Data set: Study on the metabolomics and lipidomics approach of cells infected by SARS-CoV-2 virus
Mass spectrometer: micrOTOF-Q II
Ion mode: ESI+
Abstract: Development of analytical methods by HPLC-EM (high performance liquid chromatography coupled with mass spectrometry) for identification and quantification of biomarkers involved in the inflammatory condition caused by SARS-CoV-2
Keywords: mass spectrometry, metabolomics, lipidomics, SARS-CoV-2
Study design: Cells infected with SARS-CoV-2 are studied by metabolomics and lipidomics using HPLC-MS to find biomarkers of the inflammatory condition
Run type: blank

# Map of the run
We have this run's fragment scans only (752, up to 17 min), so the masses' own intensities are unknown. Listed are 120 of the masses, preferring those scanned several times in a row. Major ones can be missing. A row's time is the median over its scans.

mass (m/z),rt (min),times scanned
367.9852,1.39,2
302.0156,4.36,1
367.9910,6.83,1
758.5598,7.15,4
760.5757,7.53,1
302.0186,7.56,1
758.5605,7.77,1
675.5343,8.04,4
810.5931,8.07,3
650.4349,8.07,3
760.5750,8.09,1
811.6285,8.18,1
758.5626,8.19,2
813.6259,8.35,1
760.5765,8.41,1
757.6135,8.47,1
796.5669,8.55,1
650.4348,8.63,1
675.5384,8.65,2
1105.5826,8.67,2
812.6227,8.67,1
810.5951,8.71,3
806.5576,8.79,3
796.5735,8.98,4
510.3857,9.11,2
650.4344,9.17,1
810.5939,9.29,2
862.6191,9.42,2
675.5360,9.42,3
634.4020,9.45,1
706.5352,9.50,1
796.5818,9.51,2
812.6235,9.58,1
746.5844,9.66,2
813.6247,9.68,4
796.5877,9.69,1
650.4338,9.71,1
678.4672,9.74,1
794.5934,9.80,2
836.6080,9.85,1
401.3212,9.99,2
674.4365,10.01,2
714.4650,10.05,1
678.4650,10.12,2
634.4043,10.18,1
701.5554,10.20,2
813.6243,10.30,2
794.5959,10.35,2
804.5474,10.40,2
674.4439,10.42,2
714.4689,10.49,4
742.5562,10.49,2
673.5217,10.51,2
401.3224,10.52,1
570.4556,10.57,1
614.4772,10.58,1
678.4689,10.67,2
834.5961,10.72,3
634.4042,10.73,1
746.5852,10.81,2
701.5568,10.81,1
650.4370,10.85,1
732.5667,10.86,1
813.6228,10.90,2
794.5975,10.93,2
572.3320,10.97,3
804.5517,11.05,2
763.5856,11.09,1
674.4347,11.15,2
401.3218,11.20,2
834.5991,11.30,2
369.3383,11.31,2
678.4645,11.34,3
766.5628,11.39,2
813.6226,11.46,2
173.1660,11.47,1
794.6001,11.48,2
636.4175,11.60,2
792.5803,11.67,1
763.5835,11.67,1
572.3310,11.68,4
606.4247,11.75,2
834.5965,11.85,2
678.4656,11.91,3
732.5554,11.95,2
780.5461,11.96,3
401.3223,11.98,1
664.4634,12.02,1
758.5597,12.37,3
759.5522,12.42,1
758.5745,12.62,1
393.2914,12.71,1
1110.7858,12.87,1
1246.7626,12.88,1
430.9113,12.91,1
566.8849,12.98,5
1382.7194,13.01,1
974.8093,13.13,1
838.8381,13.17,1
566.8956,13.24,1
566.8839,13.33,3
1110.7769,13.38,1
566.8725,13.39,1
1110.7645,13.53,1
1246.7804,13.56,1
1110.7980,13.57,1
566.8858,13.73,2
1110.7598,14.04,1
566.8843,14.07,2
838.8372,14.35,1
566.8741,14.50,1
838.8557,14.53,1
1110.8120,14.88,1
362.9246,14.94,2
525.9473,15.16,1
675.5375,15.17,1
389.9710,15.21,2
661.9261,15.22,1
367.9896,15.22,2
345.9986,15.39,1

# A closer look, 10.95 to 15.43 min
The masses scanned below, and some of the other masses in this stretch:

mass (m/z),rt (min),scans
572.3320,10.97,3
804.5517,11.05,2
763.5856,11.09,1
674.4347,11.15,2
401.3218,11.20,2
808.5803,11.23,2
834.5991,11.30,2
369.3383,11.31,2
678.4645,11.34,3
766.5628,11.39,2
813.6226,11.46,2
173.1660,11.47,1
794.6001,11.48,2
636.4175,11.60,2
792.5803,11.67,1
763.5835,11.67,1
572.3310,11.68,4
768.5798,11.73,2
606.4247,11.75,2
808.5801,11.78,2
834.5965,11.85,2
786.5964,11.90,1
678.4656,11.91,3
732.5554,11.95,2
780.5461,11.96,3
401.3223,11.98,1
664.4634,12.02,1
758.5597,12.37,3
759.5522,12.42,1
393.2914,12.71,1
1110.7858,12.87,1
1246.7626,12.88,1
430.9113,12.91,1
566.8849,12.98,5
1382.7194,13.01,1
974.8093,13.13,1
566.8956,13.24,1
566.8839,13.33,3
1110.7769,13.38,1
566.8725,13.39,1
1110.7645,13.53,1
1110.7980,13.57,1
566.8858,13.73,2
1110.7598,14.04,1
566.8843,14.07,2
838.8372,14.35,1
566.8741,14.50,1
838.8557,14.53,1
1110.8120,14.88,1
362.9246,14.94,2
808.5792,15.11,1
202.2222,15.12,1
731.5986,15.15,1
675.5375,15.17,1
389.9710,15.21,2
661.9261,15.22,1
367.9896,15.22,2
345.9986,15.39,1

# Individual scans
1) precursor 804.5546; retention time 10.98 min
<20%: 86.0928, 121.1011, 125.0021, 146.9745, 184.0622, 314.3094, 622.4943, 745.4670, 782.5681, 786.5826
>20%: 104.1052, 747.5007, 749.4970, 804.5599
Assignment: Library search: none. Formula: undetermined. Small ions: 121.1011 C9H13+.

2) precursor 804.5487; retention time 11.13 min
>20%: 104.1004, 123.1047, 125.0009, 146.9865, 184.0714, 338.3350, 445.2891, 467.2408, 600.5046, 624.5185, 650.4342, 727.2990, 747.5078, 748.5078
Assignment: phosphatidylcholine; PC 38:7; C46H78NO8P; [M+H]+.
Assigned peaks:
  184.0714 = C5H15NO4P+
  445.2891 = C20H46O8P+
  467.2408 = C24H38NO6P+•
  600.5046 = C35H71NO4P+

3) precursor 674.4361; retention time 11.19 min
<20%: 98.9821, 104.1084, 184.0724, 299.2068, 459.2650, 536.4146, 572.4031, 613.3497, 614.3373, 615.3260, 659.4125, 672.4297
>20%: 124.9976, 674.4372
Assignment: Tentative composition C35H65NO9P+. A better scan would help confirm this.

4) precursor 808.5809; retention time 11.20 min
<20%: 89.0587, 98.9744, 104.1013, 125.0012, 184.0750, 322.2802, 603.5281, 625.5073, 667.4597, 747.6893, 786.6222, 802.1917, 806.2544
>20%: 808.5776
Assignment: Probably PC 38:5, C46H82NO8P, as [M+H]+. (p = 0.75).
Assigned peaks:
  184.0750 = C12H10NO+
  603.5281 = C39H71O4+
  808.5776 = C46H83NO8P+ (precursor)

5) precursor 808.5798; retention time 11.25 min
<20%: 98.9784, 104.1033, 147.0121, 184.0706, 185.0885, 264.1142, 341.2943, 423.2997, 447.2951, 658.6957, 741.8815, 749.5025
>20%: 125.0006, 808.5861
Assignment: Ion formula C46H83NO8P+; adduct and structure open. A better scan would help confirm this.

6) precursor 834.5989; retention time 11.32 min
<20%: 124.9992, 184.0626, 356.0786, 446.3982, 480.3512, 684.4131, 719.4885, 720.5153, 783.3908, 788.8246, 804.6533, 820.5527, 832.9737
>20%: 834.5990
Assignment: Tentative composition C48H85NO8P+. A better scan would help confirm this.

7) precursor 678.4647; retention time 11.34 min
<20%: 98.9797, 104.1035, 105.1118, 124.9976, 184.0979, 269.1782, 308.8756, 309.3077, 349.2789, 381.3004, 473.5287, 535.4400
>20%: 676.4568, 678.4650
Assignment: Tentative composition C35H69NO9P+. A better scan would help confirm this.

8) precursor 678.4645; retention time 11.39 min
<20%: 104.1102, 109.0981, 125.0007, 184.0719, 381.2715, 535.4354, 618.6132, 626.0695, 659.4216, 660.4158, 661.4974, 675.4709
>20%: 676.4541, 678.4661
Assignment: Tentative composition C35H69NO9P+. A better scan would help confirm this.

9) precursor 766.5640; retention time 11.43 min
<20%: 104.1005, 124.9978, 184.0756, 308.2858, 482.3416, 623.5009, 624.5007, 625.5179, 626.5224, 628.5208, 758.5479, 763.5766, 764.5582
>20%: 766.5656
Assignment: Tentative composition C44H81NO7P+. A better scan would help confirm this. (p = 0.67).
Assigned peaks:
  184.0756 = C12H10NO+
  625.5179 = C41H69O4+
  626.5224 = C37H73NO4P+

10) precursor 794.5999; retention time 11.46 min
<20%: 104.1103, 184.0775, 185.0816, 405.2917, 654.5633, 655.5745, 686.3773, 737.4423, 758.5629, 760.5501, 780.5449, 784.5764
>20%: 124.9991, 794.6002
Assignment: Tentative composition C46H85NO7P+.

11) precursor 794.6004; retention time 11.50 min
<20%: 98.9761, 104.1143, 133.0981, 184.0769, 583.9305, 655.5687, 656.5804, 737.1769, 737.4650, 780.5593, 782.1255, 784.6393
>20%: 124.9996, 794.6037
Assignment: Tentative composition C46H85NO7P+.

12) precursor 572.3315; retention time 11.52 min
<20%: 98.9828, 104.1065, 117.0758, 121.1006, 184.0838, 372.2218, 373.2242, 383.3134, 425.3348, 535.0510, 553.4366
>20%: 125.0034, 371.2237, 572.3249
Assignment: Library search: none. Formula: undetermined. Small ions: 121.1006 C9H13+, 104.1065 C5H14NO+. Often a marker: 104.1065 (choline); isomers are possible.

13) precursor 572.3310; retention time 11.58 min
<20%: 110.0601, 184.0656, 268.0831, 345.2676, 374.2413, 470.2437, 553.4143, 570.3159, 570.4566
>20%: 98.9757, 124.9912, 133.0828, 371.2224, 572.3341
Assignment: Tentative composition C29H51NO8P+. A better scan would help confirm this.

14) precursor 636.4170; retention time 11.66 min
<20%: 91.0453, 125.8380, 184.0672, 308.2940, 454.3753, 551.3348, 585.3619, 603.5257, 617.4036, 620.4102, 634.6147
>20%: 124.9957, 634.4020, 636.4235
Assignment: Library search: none. Formula: undetermined.

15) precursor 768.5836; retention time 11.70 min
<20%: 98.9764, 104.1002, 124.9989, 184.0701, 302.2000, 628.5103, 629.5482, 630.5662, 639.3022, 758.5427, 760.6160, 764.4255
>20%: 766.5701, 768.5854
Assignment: Tentative composition C44H83NO7P+.

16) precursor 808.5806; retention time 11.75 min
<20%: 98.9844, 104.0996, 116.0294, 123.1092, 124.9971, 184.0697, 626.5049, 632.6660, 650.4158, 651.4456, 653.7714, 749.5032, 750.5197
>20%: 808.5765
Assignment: Tentative composition C46H83NO8P+.

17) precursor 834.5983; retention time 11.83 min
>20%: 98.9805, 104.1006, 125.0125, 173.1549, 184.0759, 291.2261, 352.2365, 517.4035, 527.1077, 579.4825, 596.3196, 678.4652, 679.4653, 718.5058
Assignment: Tentative composition C48H85NO8P+. A better scan would help confirm this.

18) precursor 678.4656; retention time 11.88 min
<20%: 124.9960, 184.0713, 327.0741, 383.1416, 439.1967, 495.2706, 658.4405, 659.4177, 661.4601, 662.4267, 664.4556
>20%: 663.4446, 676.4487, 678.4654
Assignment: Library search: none. Formula candidates: C42H64NO6+, score 0.12.

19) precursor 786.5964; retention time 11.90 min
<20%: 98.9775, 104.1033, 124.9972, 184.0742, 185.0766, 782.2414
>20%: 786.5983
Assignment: Ion formula C44H85NO8P+; adduct and structure open.

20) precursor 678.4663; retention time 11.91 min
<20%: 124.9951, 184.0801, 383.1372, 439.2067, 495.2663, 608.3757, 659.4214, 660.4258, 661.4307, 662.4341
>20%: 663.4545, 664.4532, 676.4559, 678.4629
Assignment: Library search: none. Formula candidates: C42H64NO6+, score 0.13.

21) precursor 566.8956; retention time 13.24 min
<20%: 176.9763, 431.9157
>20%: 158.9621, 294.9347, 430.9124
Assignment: Reads as inorganic or metal-containing ion. (p = 0.80)

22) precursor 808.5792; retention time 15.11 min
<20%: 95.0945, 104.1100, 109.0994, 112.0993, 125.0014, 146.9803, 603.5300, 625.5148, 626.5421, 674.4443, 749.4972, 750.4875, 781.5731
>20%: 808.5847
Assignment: Tentative composition C46H83NO8P+.

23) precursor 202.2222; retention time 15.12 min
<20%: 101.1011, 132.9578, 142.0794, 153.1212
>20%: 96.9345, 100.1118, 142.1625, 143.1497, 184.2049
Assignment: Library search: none. Formula: undetermined. Precursor loses C3H9N to 143.1497.

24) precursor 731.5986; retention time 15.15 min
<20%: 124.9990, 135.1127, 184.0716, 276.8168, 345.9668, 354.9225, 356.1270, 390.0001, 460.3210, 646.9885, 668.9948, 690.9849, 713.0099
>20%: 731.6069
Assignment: [M+H]+ of SM 36:1;O2, C41H83N2O6P (rule-based lipid annotation).
Assigned peaks:
  135.1127 = C5H15N2O2+
  184.0716 = C5H15NO4P+
  731.6069 = C41H84N2O6P+ (precursor)

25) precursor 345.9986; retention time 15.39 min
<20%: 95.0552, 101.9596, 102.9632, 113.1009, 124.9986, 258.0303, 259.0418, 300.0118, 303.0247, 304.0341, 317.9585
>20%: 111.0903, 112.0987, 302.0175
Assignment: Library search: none. Formula: undetermined. Small ions: 111.0903 C6H11N2+.

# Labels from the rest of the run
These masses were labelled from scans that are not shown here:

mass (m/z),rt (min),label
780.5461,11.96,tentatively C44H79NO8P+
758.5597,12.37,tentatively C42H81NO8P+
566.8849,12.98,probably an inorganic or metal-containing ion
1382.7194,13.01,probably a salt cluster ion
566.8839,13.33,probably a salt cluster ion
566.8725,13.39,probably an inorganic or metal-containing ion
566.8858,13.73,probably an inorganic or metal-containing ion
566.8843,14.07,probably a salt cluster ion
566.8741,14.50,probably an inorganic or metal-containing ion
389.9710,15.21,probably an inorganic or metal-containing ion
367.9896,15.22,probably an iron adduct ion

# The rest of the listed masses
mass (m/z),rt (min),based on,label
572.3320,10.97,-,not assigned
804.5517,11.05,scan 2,"PC 38:7, C46H78NO8P [M+H]+"
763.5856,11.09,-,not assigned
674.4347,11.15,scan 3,tentatively C35H65NO9P+
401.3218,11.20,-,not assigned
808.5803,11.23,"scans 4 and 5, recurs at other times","likely PC 38:5, C46H82NO8P [M+H]+ (perhaps background, or a peak's tail)"
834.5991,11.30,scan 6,tentatively C48H85NO8P+
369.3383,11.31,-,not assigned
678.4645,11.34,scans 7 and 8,tentatively C35H69NO9P+
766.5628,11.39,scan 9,tentatively C44H81NO7P+
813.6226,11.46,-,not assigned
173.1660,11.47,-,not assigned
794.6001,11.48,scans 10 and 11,tentatively C46H85NO7P+
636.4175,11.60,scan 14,not assigned
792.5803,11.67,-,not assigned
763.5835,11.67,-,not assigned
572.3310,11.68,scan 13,tentatively C29H51NO8P+
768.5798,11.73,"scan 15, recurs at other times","tentatively C44H83NO7P+ (perhaps background, or a peak's tail)"
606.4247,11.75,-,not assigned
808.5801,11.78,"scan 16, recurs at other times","tentatively C46H83NO8P+ (perhaps background, or a peak's tail)"
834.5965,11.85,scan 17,tentatively C48H85NO8P+
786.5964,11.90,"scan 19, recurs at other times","probably C44H85NO8P+ (perhaps background, or a peak's tail)"
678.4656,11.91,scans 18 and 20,not assigned
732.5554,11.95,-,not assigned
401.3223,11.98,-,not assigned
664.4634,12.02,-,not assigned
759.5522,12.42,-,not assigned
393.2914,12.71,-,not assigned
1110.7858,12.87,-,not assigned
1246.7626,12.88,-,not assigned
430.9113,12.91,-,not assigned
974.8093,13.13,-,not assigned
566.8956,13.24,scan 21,probably an inorganic or metal-containing ion
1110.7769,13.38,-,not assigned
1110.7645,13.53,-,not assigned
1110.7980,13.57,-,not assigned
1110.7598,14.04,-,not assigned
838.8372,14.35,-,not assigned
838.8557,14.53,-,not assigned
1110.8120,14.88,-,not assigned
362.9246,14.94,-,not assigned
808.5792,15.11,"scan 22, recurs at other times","tentatively C46H83NO8P+ (perhaps background, or a peak's tail)"
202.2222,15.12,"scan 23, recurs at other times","not assigned (perhaps background, or a peak's tail)"
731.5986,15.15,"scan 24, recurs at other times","SM 36:1;O2, C41H83N2O6P [M+H]+ (perhaps background, or a peak's tail)"
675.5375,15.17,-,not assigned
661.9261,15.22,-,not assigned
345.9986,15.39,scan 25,not assigned